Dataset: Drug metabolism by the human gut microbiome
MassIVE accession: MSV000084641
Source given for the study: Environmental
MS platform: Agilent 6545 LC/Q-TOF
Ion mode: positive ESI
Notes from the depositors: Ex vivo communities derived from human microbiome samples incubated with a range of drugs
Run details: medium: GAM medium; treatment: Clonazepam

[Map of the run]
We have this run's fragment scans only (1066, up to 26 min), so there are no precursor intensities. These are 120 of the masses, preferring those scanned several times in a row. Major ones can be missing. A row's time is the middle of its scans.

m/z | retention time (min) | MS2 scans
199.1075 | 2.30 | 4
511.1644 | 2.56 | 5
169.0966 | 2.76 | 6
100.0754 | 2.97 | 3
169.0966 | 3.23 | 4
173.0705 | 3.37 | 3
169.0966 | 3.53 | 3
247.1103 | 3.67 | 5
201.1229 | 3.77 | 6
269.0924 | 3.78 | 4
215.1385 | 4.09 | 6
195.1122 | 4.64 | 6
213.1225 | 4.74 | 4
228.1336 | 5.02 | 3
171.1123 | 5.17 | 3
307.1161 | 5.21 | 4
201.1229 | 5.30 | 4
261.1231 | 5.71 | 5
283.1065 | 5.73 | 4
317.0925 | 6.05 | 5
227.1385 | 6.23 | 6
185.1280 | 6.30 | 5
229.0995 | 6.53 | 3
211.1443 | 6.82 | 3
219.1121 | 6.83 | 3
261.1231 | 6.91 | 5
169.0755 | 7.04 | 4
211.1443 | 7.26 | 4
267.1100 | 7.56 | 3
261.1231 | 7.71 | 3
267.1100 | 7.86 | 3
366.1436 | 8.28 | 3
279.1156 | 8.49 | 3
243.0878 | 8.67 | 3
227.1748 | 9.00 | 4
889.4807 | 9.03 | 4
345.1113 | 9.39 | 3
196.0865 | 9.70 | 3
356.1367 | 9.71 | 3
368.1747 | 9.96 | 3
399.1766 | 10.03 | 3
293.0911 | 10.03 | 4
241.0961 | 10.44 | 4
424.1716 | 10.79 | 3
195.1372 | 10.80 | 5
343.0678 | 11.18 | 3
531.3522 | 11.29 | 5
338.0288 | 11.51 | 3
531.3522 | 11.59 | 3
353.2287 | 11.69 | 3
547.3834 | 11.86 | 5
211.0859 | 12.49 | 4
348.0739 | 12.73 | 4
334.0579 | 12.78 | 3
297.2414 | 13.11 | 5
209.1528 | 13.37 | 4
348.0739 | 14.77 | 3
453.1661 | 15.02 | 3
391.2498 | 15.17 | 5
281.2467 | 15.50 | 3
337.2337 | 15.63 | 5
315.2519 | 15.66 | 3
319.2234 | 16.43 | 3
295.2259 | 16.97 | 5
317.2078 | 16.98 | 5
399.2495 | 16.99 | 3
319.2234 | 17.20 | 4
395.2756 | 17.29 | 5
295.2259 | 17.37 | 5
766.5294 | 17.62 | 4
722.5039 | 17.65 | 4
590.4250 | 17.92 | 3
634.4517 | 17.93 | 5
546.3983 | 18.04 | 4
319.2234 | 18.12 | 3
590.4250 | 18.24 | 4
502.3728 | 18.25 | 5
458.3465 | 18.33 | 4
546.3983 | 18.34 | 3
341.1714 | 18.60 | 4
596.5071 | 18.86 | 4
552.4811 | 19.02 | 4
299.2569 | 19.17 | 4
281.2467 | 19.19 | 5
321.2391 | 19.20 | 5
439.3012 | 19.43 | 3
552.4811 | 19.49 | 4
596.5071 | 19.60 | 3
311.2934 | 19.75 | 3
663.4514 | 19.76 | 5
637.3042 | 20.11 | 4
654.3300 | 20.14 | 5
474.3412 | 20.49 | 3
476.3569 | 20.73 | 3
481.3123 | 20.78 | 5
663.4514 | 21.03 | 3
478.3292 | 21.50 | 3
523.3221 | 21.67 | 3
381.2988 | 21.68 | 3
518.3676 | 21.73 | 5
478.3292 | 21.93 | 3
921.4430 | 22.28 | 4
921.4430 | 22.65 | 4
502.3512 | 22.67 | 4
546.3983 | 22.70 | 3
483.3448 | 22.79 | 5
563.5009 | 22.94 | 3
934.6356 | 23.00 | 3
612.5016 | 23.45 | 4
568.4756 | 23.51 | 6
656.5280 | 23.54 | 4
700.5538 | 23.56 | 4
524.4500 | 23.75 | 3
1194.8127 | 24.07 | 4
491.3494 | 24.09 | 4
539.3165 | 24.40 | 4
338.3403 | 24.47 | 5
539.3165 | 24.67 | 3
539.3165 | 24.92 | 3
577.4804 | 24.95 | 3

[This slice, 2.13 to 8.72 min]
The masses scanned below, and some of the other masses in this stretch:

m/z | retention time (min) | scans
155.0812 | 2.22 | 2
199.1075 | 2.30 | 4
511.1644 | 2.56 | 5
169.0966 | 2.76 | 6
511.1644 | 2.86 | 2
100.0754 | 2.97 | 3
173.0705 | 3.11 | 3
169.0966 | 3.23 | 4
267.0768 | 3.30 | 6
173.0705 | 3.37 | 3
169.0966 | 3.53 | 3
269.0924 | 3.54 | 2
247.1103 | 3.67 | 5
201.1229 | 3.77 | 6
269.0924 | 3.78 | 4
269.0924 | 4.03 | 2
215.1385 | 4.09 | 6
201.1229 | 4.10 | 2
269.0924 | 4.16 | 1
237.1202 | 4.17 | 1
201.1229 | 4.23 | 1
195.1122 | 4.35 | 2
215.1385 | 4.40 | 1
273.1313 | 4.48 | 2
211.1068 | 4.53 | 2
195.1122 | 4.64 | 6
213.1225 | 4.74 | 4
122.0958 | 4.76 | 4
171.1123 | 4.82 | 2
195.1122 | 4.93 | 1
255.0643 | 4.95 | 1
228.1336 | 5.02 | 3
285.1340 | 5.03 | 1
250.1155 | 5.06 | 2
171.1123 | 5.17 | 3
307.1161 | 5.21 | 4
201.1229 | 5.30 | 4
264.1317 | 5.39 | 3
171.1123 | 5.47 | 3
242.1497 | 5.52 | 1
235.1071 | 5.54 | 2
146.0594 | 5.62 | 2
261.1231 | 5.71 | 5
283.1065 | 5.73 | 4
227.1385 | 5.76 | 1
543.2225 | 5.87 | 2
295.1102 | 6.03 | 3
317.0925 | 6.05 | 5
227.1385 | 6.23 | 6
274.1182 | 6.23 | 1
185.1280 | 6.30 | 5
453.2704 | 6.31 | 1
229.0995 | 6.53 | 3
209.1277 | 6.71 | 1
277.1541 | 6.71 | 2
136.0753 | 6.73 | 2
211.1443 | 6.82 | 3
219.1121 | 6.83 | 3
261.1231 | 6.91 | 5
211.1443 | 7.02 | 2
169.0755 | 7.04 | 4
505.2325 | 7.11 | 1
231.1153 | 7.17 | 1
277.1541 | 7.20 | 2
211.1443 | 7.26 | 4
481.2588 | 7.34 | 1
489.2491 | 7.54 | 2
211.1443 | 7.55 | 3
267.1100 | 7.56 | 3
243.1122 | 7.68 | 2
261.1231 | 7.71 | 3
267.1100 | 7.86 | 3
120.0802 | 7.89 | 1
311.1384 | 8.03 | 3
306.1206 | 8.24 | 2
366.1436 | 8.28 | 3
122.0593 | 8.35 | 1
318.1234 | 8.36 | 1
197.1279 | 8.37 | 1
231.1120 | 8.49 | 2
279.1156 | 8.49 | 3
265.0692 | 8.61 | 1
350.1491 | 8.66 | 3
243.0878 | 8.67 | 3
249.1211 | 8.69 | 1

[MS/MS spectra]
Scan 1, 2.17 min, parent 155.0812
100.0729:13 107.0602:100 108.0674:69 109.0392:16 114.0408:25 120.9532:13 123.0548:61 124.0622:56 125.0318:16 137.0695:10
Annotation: [M+H]+ of C7H10N2O2; best candidate, uncertain: 5-(methoxymethyl)-2-methyl-1-oxidopyrazin-1-ium, COCc1c[n+]([O-])c(C)cn1. Estimated probability 0.52.
Peak formulas, by exact mass: 137.0695: C7H9N2O+; 123.0548: C6H7N2O+; 109.0392: C5H5N2O+; 107.0602: C6H7N2+
Structure candidates for C7H10N2O2 [M+H]+, most likely first: 52% 5-(methoxymethyl)-2-methyl-1-oxidopyrazin-1-ium, COCc1c[n+]([O-])c(C)cn1; 48% other

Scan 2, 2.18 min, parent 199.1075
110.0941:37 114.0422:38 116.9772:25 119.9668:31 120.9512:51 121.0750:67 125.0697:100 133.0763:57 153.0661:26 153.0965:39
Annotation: Likely formula C9H14N2O3 ([M+H]+, ion C9H15N2O3+). Estimated probability 0.82.
Peak formulas, by exact mass: 153.0661: C7H9N2O2+; 133.0763: C8H9N2+; 125.0697: C6H9N2O+; 121.0750: C7H9N2+

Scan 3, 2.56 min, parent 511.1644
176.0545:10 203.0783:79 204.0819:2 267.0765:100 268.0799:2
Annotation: Ion formula probably C20H32N4NaO6S2+. Estimated probability 0.88.

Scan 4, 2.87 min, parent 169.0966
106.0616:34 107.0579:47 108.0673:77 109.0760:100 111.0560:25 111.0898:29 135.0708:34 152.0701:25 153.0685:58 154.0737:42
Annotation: Likely formula C8H12N2O2 ([M+H]+, ion C8H13N2O2+). Estimated probability 0.92.
Peak formulas, by exact mass: 152.0701: C8H10NO2+; 111.0898: C6H11N2+; 111.0560: C5H7N2O+; 109.0760: C6H9N2+

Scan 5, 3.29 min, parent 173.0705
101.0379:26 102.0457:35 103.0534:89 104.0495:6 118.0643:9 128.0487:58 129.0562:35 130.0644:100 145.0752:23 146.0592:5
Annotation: [M+H]+ of C10H8N2O; best candidate, uncertain: quinoline-4-carboxamide, NC(=O)c1ccnc2ccccc12. Estimated probability 0.53.
Peak formulas, by exact mass: 146.0592: C9H8NO+; 145.0752: C9H9N2+; 130.0644: C9H8N+; 128.0487: C9H6N+; 118.0643: C8H8N+; 103.0534: C8H7+; 101.0379: C8H5+
Structure candidates for C10H8N2O [M+H]+, most likely first: 53% quinoline-4-carboxamide, NC(=O)c1ccnc2ccccc12; 47% other

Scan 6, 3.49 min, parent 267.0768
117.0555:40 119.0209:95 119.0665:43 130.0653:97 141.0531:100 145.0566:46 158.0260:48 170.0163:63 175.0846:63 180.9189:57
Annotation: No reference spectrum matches. No confident formula. Fragments with one fitting formula: 130.0653 C9H8N+.

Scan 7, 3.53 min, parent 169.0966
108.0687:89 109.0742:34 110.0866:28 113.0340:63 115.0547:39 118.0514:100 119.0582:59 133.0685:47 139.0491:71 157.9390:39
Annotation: Likely formula C8H12N2O2 ([M+H]+, ion C8H13N2O2+). Estimated probability 0.90.
Peak formulas, by exact mass: 139.0491: C6H7N2O2+; 113.0340: C4H5N2O2+
Structure candidates for C8H12N2O2 [M+H]+, most likely first: 10% 2-(1-Hydroxy-1-methylethyl)-3-methoxypyrazine, COc1nccnc1C(C)(C)O; 4% Cc1cnc(CC(O)CO)cn1 (in silico); 3% COc1cc(N)c(CO)cc1N (in silico); 83% other

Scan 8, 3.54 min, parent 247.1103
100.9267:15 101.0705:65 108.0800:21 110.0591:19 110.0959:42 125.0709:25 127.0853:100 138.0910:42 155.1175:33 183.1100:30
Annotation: Likely formula C10H18N2O3S ([M+H]+, ion C10H19N2O3S+). Estimated probability 0.94.
Peak formulas, by exact mass: 155.1175: C8H15N2O+; 138.0910: C8H12NO+; 127.0853: C6H11N2O+; 125.0709: C6H9N2O+; 110.0959: C7H12N+; 110.0591: C6H8NO+; 108.0800: C7H10N+; 101.0705: C4H9N2O+

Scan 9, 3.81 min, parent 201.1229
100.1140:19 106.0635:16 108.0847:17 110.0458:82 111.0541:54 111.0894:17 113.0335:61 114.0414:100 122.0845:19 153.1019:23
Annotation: Ion formula probably C9H17N2O3+. Estimated probability 0.58.
Peak formulas, by exact mass: 153.1019: C8H13N2O+; 113.0335: C4H5N2O2+; 111.0541: C5H7N2O+; 106.0635: C7H8N+

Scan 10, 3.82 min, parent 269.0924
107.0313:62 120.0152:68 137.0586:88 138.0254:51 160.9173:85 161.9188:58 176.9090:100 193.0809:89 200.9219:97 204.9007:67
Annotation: Composition C10H18N2NaO3S+; not identified further. This ion alone may not settle the call. Some main peaks are unassigned, so the spectrum may be mixed.

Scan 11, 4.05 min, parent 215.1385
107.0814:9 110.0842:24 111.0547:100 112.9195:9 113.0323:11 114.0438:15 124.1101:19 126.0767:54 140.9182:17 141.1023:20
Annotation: Likely formula C10H18N2O3 ([M+H]+, ion C10H19N2O3+). This scan alone may not settle the call. Estimated probability 0.81.
Peak formulas, by exact mass: 141.1023: C7H13N2O+; 111.0547: C5H7N2O+; 107.0814: C3H11N2O2+

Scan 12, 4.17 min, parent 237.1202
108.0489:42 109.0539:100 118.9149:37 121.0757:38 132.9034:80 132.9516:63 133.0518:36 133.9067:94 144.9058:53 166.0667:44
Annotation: Ion formula probably C10H18N2NaO3+. This ion alone may not settle the call. Some main peaks are unassigned, so the spectrum may be mixed.

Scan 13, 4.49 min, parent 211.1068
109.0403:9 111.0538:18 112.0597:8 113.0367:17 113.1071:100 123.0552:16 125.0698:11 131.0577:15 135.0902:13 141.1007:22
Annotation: Ion formula probably C10H15N2O3+. This ion alone may not settle the call. Estimated probability 0.52.
Peak formulas, by exact mass: 141.1007: C7H13N2O+; 135.0902: C8H11N2+; 125.0698: C6H9N2O+; 123.0552: C6H7N2O+; 113.1071: C6H13N2+; 111.0538: C5H7N2O+; 109.0403: C5H5N2O+

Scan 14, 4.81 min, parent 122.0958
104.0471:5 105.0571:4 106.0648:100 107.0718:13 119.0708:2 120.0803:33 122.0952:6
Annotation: [M+H]+ of C8H11N; a weak lead is N,N-Dimethylaniline, CN(C)c1ccccc1 or something close to it. Estimated probability 0.57.
Peak formulas, by exact mass: 122.0952: precursor; 106.0648: C7H8N+
Structure candidates for C8H11N [M+H]+, most likely first: 29% N,N-Dimethylaniline, CN(C)c1ccccc1; 5% 2,4,6-Trimethylpyridine, Cc1cc(C)nc(C)c1; 66% other

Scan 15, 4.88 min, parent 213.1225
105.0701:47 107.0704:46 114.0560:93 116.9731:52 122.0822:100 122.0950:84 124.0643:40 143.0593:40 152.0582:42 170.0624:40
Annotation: Composition C10H17N2O3+; not identified further. This scan alone may not settle the call.

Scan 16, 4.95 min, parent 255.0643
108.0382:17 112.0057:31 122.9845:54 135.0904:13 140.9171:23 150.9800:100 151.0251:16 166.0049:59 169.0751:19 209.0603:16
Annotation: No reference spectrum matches. Formula candidates: C9H12N4O3P+, score 0.23; C7H15N2O6S+, score 0.11.

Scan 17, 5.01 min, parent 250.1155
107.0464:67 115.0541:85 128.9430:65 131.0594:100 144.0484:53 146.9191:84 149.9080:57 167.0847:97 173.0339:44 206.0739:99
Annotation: Ion formula probably C10H17N3NaO3+. This ion alone may not settle the call. Some main peaks are unassigned, so the spectrum may be mixed.

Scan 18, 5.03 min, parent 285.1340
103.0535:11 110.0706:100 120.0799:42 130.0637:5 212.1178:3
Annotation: Ion formula probably C15H17N4O2+. Estimated probability 0.86.
Peak formulas, by exact mass: 130.0637: C9H8N+; 120.0799: C8H10N+; 110.0706: C5H8N3+; 103.0535: C8H7+

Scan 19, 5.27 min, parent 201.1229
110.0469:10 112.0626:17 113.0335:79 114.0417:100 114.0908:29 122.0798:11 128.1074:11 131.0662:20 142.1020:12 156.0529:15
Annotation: Ion formula probably C9H17N2O3+. Estimated probability 0.61.
Peak formulas, by exact mass: 128.1074: C7H14NO+; 122.0798: C4H12NO3+; 114.0908: C6H12NO+; 113.0335: C4H5N2O2+

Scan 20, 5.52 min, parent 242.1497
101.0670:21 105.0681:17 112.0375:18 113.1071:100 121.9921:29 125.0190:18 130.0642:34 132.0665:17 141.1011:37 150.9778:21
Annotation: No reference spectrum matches. Formula candidates: C11H20N3O3+, score 0.18. Precursor loses C5H7NO3 to 113.1071. Fragments with one fitting formula: 113.1071 C6H13N2+.

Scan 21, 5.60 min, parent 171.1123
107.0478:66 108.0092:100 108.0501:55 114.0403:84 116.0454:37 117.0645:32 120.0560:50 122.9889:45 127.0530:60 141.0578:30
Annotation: Ion formula probably C8H15N2O2+. This scan alone may not settle the call. Some main peaks are unassigned, so the spectrum may be mixed.

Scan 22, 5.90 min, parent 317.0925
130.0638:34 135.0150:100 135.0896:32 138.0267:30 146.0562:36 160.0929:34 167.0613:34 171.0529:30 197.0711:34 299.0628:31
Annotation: Likely formula C14H18N2O3S ([M+Na]+, ion C14H18N2NaO3S+). This ion alone may not settle the call. Estimated probability 0.83.
Peak formulas, by exact mass: 171.0529: C8H8N2NaO+; 167.0613: C6H12N2NaS+; 146.0562: C7H9NNaO+; 135.0896: C6H12N2Na+; 135.0150: C4H4N2NaO2+; 130.0638: C9H8N+

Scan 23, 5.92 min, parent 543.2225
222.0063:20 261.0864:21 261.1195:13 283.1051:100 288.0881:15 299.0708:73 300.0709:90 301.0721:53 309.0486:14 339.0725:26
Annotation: Likely cyclo(tyrosyl-prolyl), O=C1NC(Cc2ccc(O)cc2)C(=O)N2CCCC12 or a close isomer (C14H16N2O3, [2M+Na]+). This ion alone may not settle the call. Estimated probability 0.87.
Peak formulas, by exact mass: 299.0708: C20H11O3+

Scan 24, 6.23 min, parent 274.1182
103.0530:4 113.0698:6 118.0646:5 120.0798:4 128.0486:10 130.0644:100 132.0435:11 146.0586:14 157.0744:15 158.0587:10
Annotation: [M+H]+ of C14H15N3O3; a weak lead is CC1NC(=O)C2CC3(O)c4ccccc4NC3N2C1=O or something close to it. Estimated probability 0.52. Likely class: Indoles and derivatives.
Peak formulas, by exact mass: 158.0587: C10H8NO+; 157.0744: C10H9N2+; 146.0586: C9H8NO+; 132.0435: C8H6NO+; 130.0644: C9H8N+; 128.0486: C9H6N+; 120.0798: C8H10N+; 118.0646: C8H8N+; 113.0698: C5H9N2O+; 103.0530: C8H7+
Structure candidates for C14H15N3O3 [M+H]+, most likely first: 49% CC1NC(=O)C2CC3(O)c4ccccc4NC3N2C1=O; 51% other

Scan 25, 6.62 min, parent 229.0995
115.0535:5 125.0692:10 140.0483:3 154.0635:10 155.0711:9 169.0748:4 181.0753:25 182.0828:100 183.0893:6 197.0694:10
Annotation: Ion formula probably C10H17N2O2S+. Some main peaks are unassigned, so the spectrum may be mixed.

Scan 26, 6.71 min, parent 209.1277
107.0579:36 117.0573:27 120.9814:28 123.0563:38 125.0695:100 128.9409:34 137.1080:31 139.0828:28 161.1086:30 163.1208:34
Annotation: Ion formula probably C11H17N2O2+.

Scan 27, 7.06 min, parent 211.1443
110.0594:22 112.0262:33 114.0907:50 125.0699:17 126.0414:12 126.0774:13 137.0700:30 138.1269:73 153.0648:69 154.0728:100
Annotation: Likely Cyclo(proline-leucine), CC(C)CC1NC(=O)C2CCCN2C1=O or a close isomer (C11H18N2O2, [M+H]+). Estimated probability 0.72.
Peak formulas, by exact mass: 153.0648: C7H9N2O2+; 138.1269: C9H16N+; 137.0700: C7H9N2O+; 125.0699: C6H9N2O+; 114.0907: C6H12NO+; 110.0594: C6H8NO+

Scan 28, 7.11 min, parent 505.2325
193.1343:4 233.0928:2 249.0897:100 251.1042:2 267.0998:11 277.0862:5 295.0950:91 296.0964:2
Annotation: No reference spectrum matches. Formula candidates: C29H33N2O6+, score 0.09.

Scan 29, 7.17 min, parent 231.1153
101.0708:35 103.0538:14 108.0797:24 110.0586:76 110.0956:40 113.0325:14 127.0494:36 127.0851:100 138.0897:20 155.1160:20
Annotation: Ion formula probably C10H19N2O2S+. This spectrum alone may not be enough to confirm it. Estimated probability 0.58.
Peak formulas, by exact mass: 155.1160: C8H15N2O+; 138.0897: C8H12NO+; 127.0851: C6H11N2O+; 127.0494: C5H7N2O2+; 110.0956: C7H12N+; 110.0586: C6H8NO+; 108.0797: C7H10N+; 103.0538: C8H7+; 101.0708: C4H9N2O+
Structure candidates for C10H18N2O2S [M+H]+, most likely first: 38% 3-(2-methylsulfanylethyl)-6-propan-2-ylpiperazine-2,5-dione, CSCCC1NC(=O)C(C(C)C)NC1=O; 62% other

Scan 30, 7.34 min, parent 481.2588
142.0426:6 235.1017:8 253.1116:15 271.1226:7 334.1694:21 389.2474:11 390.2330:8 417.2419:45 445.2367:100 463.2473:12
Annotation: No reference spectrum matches. No confident formula. Precursor loses H2O to 463.2473, 2 H2O to 445.2367, CH2O2 + H2O to 417.2419.

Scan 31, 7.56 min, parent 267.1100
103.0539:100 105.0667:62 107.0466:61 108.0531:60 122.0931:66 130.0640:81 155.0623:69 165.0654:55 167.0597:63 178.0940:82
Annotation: [M+Na]+ of C14H16N2O2; a weak lead is cyclo(L-Phe-D-Pro), O=C1NC(Cc2ccccc2)C(=O)N2CCCC12 or something close to it. This ion alone may not settle the call. Estimated probability 0.68.
Peak formulas, by exact mass: 167.0597: C11H7N2+; 130.0640: C9H8N+; 107.0466: C5H8NaO+; 103.0539: C8H7+

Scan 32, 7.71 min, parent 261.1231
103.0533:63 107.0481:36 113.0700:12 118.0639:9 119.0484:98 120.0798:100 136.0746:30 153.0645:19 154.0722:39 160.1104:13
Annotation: Likely cyclo(tyrosyl-prolyl), O=C1NC(Cc2ccc(O)cc2)C(=O)N2CCCC12 or a close isomer (C14H16N2O3, [M+H]+). Estimated probability 0.76.
Peak formulas, by exact mass: 160.1104: C11H14N+; 153.0645: C7H9N2O2+; 136.0746: C8H10NO+; 120.0798: C8H10N+; 119.0484: C8H7O+; 118.0639: C8H8N+; 113.0700: C5H9N2O+; 107.0481: C7H7O+; 103.0533: C8H7+
Structure candidates for C14H16N2O3 [M+H]+, most likely first: 49% cyclo(tyrosyl-prolyl), O=C1NC(Cc2ccc(O)cc2)C(=O)N2CCCC12; 14% cyclo(-L-Phe-D-6-Hyp), O=C1C(Cc2ccccc2)N=C(O)C2(O)CCCN12; 4% O=C1NC2CCCN(C2=O)C1Cc1ccc(O)cc1; 4% cyclo(Phe-4-Hyp), O=C1C(Cc2ccccc2)N=C(O)C2CC(O)CN12; 29% other

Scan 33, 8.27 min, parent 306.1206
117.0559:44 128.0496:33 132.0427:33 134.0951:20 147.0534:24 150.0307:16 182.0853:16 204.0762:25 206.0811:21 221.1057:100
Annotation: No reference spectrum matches. Formula candidates: C11H21N3O5P+, score 0.09. Fragments with one fitting formula: 128.0496 C9H6N+.

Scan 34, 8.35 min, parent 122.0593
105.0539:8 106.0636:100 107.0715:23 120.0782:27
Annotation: Ion formula probably C7H8NO+. This scan alone may not settle the call. Some main peaks are unassigned, so the spectrum may be mixed.

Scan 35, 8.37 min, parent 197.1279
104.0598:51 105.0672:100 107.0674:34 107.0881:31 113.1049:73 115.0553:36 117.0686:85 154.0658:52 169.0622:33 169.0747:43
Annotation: Ion formula probably C10H17N2O2+. Some main peaks are unassigned, so the spectrum may be mixed.

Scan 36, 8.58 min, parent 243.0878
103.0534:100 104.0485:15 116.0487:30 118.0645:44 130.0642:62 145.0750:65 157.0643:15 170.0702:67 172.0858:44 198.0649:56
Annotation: lumichrome, C12H10N4O2, [M+H]+, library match (level 2). SMILES Cc1cc2nc3nc(O)nc(O)c3nc2cc1C.
Peak formulas, by exact mass: 198.0649: C11H8N3O+; 172.0858: C10H10N3+; 170.0702: C10H8N3+; 145.0750: C9H9N2+; 130.0642: C9H8N+; 118.0645: C8H8N+; 116.0487: C8H6N+; 104.0485: C7H6N+; 103.0534: C8H7+

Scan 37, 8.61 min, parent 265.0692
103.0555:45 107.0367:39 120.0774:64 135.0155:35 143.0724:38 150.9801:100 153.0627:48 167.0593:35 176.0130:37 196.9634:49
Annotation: Comes out with scan 36, and the two masses fit one molecule, C12H10N4O2, as [M+H]+ there and [M+Na]+ here. That would make the ion C12H10N4NaO2+.

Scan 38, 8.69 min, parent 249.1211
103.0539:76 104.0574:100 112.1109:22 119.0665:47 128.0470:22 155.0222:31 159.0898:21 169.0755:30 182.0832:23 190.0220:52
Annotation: Ion formula probably C13H17N2O3+. This ion alone may not settle the call. Estimated probability 0.64.
Peak formulas, by exact mass: 169.0755: C11H9N2+; 159.0898: C10H11N2+; 112.1109: C7H14N+; 103.0539: C8H7+

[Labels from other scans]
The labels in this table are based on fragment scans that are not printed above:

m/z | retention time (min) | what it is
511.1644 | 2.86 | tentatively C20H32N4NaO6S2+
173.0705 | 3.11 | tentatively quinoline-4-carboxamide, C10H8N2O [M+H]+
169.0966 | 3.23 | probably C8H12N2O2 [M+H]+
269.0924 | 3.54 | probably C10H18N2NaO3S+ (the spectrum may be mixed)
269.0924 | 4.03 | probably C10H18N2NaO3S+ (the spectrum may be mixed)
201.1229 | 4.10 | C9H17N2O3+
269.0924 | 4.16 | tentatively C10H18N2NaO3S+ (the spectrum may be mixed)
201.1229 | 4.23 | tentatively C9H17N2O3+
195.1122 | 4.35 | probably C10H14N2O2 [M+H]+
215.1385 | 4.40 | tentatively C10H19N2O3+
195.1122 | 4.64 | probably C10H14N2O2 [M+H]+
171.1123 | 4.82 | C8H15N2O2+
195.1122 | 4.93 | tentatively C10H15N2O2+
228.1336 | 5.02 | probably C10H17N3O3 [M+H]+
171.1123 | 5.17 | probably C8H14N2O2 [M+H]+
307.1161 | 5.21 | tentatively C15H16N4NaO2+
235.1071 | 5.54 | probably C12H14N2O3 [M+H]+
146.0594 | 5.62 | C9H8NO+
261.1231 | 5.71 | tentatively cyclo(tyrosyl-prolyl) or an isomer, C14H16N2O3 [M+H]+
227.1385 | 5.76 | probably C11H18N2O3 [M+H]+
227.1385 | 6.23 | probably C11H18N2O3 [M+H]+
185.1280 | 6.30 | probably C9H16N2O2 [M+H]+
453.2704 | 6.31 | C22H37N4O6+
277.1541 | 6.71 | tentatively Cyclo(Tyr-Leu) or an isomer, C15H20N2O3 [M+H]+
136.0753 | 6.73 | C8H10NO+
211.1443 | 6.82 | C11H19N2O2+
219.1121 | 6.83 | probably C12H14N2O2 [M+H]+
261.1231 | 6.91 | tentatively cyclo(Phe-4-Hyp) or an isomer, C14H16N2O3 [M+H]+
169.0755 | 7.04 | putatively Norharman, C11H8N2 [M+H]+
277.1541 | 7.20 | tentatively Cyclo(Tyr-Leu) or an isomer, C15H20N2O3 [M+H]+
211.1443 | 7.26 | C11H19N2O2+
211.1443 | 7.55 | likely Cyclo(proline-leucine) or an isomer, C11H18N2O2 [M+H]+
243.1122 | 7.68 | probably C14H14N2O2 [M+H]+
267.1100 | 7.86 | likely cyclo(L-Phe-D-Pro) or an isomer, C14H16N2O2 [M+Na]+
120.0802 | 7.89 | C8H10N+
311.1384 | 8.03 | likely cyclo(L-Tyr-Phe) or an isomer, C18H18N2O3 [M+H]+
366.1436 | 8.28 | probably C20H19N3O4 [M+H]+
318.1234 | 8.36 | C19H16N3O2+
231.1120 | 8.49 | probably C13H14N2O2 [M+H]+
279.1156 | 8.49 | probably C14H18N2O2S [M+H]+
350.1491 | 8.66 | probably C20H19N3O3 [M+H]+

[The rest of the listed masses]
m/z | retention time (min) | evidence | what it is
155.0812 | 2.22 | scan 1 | tentatively 5-(methoxymethyl)-2-methyl-1-oxidopyrazin-1-ium, C7H10N2O2 [M+H]+
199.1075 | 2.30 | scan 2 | probably C9H14N2O3 [M+H]+
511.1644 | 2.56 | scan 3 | tentatively C20H32N4NaO6S2+
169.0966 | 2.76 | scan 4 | probably C8H12N2O2 [M+H]+
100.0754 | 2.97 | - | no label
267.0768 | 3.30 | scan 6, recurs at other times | no label (perhaps background, or a peak's tail)
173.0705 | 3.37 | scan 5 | tentatively quinoline-4-carboxamide, C10H8N2O [M+H]+
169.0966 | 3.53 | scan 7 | probably C8H12N2O2 [M+H]+
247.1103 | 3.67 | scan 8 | probably C10H18N2O3S [M+H]+
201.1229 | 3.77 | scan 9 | tentatively C9H17N2O3+
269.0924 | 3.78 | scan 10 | probably C10H18N2NaO3S+ (the spectrum may be mixed)
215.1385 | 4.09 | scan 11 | probably C10H18N2O3 [M+H]+
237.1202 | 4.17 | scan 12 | tentatively C10H18N2NaO3+ (the spectrum may be mixed)
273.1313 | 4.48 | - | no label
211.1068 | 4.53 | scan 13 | tentatively C10H15N2O3+
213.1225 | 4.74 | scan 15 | probably C10H17N2O3+
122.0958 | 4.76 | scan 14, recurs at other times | tentatively N,N-Dimethylaniline or an isomer, C8H11N [M+H]+, usually a lab contaminant (perhaps background, or a peak's tail)
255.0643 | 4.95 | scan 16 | no label
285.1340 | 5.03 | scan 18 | tentatively C15H17N4O2+
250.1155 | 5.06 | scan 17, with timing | probably [M+Na]+ of the molecule that gives 228.1336 (C10H17N3O3)
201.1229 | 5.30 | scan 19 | tentatively C9H17N2O3+
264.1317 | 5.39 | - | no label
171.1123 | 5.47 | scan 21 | tentatively C8H15N2O2+ (the spectrum may be mixed)
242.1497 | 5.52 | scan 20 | no label
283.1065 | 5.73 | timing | probably [M+Na]+ of the molecule that gives 261.1231 (tentatively cyclo(tyrosyl-prolyl) or an isomer)
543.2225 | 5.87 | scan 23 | likely cyclo(tyrosyl-prolyl) or an isomer, C14H16N2O3 [2M+Na]+
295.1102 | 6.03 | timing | probably [M+H]+ of the molecule that gives 317.0925 (C14H18N2O3S)
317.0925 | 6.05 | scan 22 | probably C14H18N2O3S [M+Na]+
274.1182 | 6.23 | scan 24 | tentatively CC1NC(=O)C2CC3(O)c4ccccc4NC3N2C1=O or an isomer, C14H15N3O3 [M+H]+
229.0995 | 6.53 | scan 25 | tentatively C10H17N2O2S+ (the spectrum may be mixed)
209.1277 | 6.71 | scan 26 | tentatively C11H17N2O2+
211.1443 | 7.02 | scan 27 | likely Cyclo(proline-leucine) or an isomer, C11H18N2O2 [M+H]+
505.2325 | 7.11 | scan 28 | no label
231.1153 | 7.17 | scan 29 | tentatively C10H19N2O2S+
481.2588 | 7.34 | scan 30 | no label
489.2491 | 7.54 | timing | probably [2M+H]+ of the molecule that gives 267.1100 (tentatively cyclo(L-Phe-D-Pro) or an isomer)
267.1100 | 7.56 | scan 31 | tentatively cyclo(L-Phe-D-Pro) or an isomer, C14H16N2O2 [M+Na]+
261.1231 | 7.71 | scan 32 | likely cyclo(tyrosyl-prolyl) or an isomer, C14H16N2O3 [M+H]+
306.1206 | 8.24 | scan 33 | no label
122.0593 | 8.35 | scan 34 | tentatively C7H8NO+ (the spectrum may be mixed)
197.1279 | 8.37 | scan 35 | tentatively C10H17N2O2+ (the spectrum may be mixed)
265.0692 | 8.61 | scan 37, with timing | probably [M+Na]+ of the molecule that gives 243.0878 (putatively lumichrome)
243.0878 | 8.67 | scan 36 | putatively lumichrome, C12H10N4O2 [M+H]+
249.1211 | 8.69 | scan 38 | tentatively C13H17N2O3+

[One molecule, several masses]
- At 5.02 min, 2 masses probably come from one molecule, C10H17N3O3: 228.1336 [M+H]+ and 250.1155 [M+Na]+.
- At 5.71 min, 2 masses probably come from one molecule, tentatively cyclo(tyrosyl-prolyl) or an isomer (C14H16N2O3): 261.1231 [M+H]+ and 283.1065 [M+Na]+.
- At 6.05 min, 2 masses probably come from one molecule, C14H18N2O3S: 317.0925 [M+Na]+ and 295.1102 [M+H]+.
- At 7.56 min, 2 masses probably come from one molecule, tentatively cyclo(L-Phe-D-Pro) or an isomer (C14H16N2O2): 267.1100 [M+Na]+ and 489.2491 [2M+H]+.
- At 8.67 min, 2 masses probably come from one molecule, putatively lumichrome (C12H10N4O2): 243.0878 [M+H]+ and 265.0692 [M+Na]+.